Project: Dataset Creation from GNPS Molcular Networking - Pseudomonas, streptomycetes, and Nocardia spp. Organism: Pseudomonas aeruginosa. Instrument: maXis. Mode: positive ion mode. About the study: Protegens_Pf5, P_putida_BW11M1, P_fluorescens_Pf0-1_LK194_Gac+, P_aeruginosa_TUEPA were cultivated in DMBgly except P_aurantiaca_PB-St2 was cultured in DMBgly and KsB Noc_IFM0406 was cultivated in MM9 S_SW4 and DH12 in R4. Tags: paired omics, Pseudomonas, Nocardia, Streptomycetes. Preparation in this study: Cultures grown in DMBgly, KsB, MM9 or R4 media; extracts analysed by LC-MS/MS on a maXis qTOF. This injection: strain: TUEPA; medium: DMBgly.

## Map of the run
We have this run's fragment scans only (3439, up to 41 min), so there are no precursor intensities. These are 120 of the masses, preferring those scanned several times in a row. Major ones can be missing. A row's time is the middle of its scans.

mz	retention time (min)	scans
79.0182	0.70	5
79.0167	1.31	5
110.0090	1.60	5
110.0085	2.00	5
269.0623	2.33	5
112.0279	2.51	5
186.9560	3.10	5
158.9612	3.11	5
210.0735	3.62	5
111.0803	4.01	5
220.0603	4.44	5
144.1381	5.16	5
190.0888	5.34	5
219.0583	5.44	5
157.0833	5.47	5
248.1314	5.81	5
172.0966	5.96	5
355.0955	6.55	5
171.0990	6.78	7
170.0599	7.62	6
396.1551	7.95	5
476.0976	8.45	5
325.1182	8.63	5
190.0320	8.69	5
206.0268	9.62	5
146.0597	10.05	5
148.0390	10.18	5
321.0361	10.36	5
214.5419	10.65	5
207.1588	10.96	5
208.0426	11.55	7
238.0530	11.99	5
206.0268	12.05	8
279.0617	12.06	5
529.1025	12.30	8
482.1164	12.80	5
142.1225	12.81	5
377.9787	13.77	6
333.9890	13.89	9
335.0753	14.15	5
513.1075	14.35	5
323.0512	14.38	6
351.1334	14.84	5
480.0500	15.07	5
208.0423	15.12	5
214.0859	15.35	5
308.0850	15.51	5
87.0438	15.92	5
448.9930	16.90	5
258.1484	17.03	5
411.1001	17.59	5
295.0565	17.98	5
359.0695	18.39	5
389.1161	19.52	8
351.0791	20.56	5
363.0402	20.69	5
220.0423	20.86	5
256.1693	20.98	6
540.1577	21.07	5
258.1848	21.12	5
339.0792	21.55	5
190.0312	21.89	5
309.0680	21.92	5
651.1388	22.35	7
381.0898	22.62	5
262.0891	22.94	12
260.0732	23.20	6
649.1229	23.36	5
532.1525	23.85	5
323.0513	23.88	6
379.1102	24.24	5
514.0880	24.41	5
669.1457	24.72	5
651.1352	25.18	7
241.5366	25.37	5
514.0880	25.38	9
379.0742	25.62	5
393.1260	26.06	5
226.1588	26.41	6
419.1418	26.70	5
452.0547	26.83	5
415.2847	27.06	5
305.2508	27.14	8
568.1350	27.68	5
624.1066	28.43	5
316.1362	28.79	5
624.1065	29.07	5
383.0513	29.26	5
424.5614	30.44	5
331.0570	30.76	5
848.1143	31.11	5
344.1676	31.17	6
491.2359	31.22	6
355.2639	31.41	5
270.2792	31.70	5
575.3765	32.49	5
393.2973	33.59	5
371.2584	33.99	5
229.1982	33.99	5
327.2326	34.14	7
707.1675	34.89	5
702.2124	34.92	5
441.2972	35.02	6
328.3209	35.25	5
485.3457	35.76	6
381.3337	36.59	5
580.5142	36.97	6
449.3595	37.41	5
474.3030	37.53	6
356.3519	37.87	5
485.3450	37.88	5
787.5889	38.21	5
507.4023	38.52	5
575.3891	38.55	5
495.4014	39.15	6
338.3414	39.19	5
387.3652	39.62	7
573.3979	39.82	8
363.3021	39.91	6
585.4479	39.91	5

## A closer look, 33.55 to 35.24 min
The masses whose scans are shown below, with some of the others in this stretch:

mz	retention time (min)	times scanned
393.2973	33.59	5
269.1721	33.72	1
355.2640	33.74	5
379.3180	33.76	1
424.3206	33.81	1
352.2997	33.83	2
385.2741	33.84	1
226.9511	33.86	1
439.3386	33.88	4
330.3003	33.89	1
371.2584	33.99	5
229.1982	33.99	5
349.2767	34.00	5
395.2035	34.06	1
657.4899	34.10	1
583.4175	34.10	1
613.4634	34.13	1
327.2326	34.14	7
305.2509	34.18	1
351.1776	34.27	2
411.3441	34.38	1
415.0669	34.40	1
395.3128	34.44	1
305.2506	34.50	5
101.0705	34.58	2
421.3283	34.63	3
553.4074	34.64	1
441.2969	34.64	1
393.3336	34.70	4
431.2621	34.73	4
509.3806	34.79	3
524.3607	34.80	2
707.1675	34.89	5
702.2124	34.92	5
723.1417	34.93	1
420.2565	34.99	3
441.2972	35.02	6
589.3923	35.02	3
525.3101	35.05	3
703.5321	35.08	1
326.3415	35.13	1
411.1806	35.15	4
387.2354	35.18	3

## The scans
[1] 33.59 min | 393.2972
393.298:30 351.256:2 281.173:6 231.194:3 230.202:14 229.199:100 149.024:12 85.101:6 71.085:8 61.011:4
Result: Ion formula probably C22H42NaO4+. This scan alone may not settle the call. Some main peaks are unassigned, so the spectrum may be mixed.

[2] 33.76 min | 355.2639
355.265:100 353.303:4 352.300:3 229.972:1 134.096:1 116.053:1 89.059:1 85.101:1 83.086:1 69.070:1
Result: By mass alone: 134.096 C9H12N+, 89.059 C4H9O2+, 85.101 C6H13+, 83.086 C6H11+, 69.070 C5H9+. Commonly read as 89.059 (polyethylene glycol unit), though other structures fit. No confident formula. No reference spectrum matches.

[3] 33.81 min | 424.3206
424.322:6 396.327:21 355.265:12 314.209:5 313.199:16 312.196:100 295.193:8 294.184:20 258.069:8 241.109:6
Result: The ion is best explained as C28H42NO2+.
Assigned peaks:
  424.322 C28H42NO2+ precursor
  396.327 C27H42NO+ loss of CO
  355.265 C24H35O2+ loss of C4H7N
  312.196 C20H26NO2+ loss of C8H16
  294.184 C20H24NO+ loss of C8H18O

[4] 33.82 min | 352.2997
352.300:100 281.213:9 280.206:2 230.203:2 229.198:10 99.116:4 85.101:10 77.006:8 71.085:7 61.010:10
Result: By mass alone: 99.116 C7H15+, 85.101 C6H13+, 71.085 C5H11+. No confident formula. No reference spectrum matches.

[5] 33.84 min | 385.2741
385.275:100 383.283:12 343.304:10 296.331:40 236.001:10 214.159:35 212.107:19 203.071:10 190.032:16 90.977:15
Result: No confident formula. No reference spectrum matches.

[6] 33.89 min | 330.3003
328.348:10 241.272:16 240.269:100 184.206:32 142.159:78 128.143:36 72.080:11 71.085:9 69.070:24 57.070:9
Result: Ion C19H40NO3+, likely [M+H]+ of C19H39NO3; structure open. Confidence 0.80.
Assigned peaks:
  240.269 C16H34N+ loss of C3H6O3
  184.206 C12H26N+ loss of C7H14O3
  142.159 C9H20N+ loss of C10H20O3
  128.143 C8H18N+
  72.080 C4H10N+
  71.085 C5H11+
  69.070 C5H9+
  57.070 C4H9+

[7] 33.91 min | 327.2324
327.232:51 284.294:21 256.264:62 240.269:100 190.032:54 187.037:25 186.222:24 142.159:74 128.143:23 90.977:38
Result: Ion formula probably C17H36NaO2S+. Another ion of the same compound would help confirm this.

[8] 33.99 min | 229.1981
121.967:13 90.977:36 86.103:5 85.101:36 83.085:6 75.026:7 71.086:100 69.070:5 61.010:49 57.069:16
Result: Composition C14H29S+; not identified further. Confidence 0.95.
Ranked candidates for C14H28S [M+H]+:
  1-ethenylsulfanyldodecane, C=CSCCCCCCCCCCCC 0.12
  none of these 0.88
Assigned peaks:
  85.101 C6H13+ loss of C8H16S
  83.085 C6H11+ loss of C8H18S
  75.026 C3H7S+ loss of C11H22
  71.086 C5H11+ loss of C9H18S
  69.070 C5H9+ loss of C9H20S
  61.010 C2H5S+ loss of C12H24
  57.069 C4H9+ loss of C10H20S

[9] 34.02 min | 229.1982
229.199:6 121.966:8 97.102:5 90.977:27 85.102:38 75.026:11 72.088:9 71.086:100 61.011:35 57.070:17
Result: Composition C14H29S+; not identified further. Confidence 0.95.
Ranked candidates for C14H28S [M+H]+:
  1-ethenylsulfanyldodecane, C=CSCCCCCCCCCCCC 0.12
  none of these 0.88
Assigned peaks:
  229.199 C14H29S+ precursor
  85.102 C6H13+ loss of C8H16S
  75.026 C3H7S+ loss of C11H22
  71.086 C5H11+ loss of C9H18S
  61.011 C2H5S+ loss of C12H24
  57.070 C4H9+ loss of C10H20S

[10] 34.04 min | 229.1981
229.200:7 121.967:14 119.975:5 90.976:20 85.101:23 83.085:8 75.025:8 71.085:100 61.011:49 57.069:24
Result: Composition C14H29S+; not identified further. Confidence 0.95.
Ranked candidates for C14H28S [M+H]+:
  1-ethenylsulfanyldodecane, C=CSCCCCCCCCCCCC 0.12
  none of these 0.88
Assigned peaks:
  229.200 C14H29S+ precursor
  85.101 C6H13+ loss of C8H16S
  83.085 C6H11+ loss of C8H18S
  71.085 C5H11+ loss of C9H18S
  61.011 C2H5S+ loss of C12H24
  57.069 C4H9+ loss of C10H20S

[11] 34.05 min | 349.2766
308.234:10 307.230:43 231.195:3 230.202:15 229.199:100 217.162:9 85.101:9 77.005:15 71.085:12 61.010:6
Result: Precursor loses C3H6 to 307.230. By mass alone: 85.101 C6H13+, 71.085 C5H11+. Formula candidates: C19H41O3S+, score 0.24. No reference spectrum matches.

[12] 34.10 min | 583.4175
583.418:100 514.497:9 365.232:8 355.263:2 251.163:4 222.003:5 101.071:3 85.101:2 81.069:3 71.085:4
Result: By mass alone: 101.071 C4H9N2O+, 85.101 C6H13+. No confident formula. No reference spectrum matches.

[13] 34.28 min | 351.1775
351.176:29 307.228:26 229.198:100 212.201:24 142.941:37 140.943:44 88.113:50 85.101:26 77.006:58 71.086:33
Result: By mass alone: 85.101 C6H13+, 71.086 C5H11+. No confident formula. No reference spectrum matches.

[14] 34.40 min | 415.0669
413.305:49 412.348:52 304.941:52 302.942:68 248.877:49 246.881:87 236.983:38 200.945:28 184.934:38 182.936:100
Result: Likely inorganic or metal-containing ion. Confidence 0.65.

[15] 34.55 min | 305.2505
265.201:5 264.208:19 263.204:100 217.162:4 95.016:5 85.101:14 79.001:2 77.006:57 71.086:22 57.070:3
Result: Ion C17H37O2S+, likely [M+H]+ of C17H36O2S; structure open. Confidence 0.73.
Ranked candidates for C17H36O2S [M+H]+:
  CCCCCCCCCCCCS(=O)CCOC(C)C (in silico) 0.16
  none of these 0.84
Assigned peaks:
  263.204 C14H31O2S+ loss of C3H6
  217.162 C12H25OS+ loss of C5H12O
  95.016 C2H7O2S+
  85.101 C6H13+
  77.006 C2H5OS+
  71.086 C5H11+

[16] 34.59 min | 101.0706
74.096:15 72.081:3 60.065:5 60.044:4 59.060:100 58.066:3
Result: Ion C4H9N2O+, likely [M+H]+ of C4H8N2O; structure open. This scan alone may not settle the call. Confidence 0.84.
Assigned peaks:
  59.060 C2H7N2+ loss of C2H2O

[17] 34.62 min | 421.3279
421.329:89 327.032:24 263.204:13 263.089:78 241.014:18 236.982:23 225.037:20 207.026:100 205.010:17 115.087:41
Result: By mass alone: 115.087 C5H11N2O+. No confident formula. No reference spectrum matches.

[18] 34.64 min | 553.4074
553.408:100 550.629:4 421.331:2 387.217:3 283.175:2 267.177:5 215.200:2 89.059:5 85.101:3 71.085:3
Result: By mass alone: 89.059 C4H9O2+, 85.101 C6H13+, 71.085 C5H11+. Commonly read as 89.059 (polyethylene glycol unit), though other structures fit. No confident formula. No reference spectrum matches.

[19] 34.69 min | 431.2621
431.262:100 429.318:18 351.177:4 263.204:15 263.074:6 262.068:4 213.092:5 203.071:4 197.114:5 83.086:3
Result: By mass alone: 83.086 C6H11+. No confident formula. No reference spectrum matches.

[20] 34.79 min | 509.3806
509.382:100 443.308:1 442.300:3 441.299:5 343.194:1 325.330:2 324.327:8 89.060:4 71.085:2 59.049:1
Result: By mass alone: 89.060 C4H9O2+, 71.085 C5H11+, 59.049 C3H7O+. Commonly read as 89.060 (polyethylene glycol unit), though other structures fit. No confident formula. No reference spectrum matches.

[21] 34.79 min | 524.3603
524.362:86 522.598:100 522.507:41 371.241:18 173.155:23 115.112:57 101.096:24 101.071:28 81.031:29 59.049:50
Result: By mass alone: 115.112 C7H15O+, 101.096 C6H13O+, 101.071 C4H9N2O+, 59.049 C3H7O+. No confident formula. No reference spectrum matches.

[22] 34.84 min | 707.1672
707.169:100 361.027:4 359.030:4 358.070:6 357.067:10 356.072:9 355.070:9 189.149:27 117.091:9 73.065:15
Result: By mass alone: 117.091 C6H13O2+, 73.065 C4H9O+. No confident formula. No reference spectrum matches.

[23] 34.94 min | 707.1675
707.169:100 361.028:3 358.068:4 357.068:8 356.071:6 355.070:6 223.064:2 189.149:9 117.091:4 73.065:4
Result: By mass alone: 117.091 C6H13O2+, 73.065 C4H9O+. No confident formula. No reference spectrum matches.

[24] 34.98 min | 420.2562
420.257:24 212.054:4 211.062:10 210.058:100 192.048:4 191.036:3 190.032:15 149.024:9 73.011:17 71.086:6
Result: Ion formula probably C24H38NO3S+. Confidence 0.51.
Assigned peaks:
  420.257 C24H38NO3S+ precursor
  210.058 C10H12NO2S+
  149.024 C8H5O3+
  73.011 C3H5S+
  71.086 C5H11+

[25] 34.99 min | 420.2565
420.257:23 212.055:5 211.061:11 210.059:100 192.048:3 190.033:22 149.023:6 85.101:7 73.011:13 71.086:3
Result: Ion formula probably C24H38NO3S+. Confidence 0.51.
Assigned peaks:
  420.257 C24H38NO3S+ precursor
  210.059 C10H12NO2S+
  149.023 C8H5O3+
  85.101 C6H13+
  73.011 C3H5S+

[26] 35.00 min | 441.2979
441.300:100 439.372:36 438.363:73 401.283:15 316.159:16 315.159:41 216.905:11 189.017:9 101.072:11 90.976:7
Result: Composition C26H42NaO4+; not identified further.

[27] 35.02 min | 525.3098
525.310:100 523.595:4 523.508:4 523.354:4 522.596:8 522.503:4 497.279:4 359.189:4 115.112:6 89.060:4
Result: Precursor loses C2H4 to 497.279. By mass alone: 115.112 C7H15O+, 89.060 C4H9O2+. Commonly read as 89.060 (polyethylene glycol unit), though other structures fit. No confident formula. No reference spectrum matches.

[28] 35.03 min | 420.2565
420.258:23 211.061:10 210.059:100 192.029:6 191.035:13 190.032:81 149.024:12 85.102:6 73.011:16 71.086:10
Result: Ion formula probably C24H38NO3S+. Confidence 0.51.
Assigned peaks:
  420.258 C24H38NO3S+ precursor
  210.059 C10H12NO2S+
  149.024 C8H5O3+
  85.102 C6H13+
  73.011 C3H5S+
  71.086 C5H11+

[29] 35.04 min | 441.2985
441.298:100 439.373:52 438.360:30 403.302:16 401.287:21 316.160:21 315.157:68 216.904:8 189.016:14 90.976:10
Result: Ion formula probably C26H42NaO4+. This scan alone may not settle the call.

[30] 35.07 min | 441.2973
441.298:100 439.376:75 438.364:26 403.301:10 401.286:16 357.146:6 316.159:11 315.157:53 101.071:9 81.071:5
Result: Ion formula probably C26H42NaO4+.

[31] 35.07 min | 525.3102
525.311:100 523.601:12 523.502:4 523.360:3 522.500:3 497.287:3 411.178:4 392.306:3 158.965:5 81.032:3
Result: No confident formula. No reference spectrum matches.

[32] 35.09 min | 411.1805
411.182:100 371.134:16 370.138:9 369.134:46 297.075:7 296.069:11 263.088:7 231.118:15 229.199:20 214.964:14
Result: Precursor loses C3H6 to 369.134, C6H12O6 to 231.118. No confident formula. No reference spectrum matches.

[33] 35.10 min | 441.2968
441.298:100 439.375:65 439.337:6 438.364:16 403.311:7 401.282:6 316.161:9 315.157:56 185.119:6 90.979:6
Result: Ion formula probably C26H42NaO4+.

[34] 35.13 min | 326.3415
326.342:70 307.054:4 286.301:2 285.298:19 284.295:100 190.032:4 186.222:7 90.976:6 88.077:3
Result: Ion C21H44NO+, likely [M+H]+ of C21H43NO; structure open. This scan alone may not settle the call. Confidence 0.80.
Ranked candidates for C21H43NO [M+H]+:
  N-propan-2-yloctadecanamide, CCCCCCCCCCCCCCCCCC(=O)NC(C)C 0.39
  none of these 0.61
Assigned peaks:
  326.342 C21H44NO+ precursor
  284.295 C18H38NO+ loss of C3H6
  186.222 C12H28N+ loss of C9H16O

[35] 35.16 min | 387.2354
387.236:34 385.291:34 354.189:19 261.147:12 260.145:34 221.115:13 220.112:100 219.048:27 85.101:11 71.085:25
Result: By mass alone: 85.101 C6H13+, 71.085 C5H11+. No confident formula. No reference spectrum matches.

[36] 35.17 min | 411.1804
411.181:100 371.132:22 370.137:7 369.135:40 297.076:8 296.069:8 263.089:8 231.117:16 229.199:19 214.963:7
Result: Precursor loses C3H6 to 369.135, C6H12O6 to 231.117. No confident formula. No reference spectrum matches.

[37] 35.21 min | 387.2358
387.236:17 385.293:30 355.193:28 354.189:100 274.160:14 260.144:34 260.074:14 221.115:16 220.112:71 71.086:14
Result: By mass alone: 71.086 C5H11+. No confident formula. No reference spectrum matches.

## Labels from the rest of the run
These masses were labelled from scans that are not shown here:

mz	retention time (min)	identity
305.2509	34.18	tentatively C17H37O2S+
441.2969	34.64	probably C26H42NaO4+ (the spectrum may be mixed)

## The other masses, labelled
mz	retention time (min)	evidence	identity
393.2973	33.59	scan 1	tentatively C22H42NaO4+ (the spectrum may be mixed)
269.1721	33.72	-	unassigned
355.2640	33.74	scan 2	unassigned
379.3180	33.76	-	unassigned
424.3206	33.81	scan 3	C28H42NO2+
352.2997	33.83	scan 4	unassigned
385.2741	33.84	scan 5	unassigned
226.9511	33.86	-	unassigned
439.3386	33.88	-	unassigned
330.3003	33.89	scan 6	probably C19H39NO3 [M+H]+
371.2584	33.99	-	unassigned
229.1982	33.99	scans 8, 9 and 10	C14H29S+
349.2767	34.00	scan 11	unassigned
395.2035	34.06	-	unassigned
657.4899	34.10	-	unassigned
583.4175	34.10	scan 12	unassigned
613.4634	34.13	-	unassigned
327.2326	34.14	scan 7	tentatively C17H36NaO2S+
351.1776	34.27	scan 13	unassigned
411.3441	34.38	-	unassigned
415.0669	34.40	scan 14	probably an inorganic or metal-containing ion
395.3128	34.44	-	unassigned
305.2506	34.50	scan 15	probably C17H36O2S [M+H]+
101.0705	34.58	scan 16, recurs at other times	probably C4H8N2O [M+H]+ (perhaps background, or a peak's tail)
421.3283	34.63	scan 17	unassigned
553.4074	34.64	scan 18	unassigned
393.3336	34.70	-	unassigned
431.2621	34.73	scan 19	unassigned
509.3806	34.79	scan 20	unassigned
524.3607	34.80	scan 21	unassigned
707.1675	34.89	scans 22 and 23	unassigned
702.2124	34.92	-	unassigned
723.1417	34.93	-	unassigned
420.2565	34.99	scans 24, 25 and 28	tentatively C24H38NO3S+
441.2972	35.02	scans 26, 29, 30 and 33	probably C26H42NaO4+
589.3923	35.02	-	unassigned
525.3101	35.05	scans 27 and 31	unassigned
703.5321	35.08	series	probably an ethoxylated polymer, one of a series 44.026 Da apart in neutral mass
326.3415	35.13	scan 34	probably C21H43NO [M+H]+
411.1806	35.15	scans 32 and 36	unassigned
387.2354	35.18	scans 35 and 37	unassigned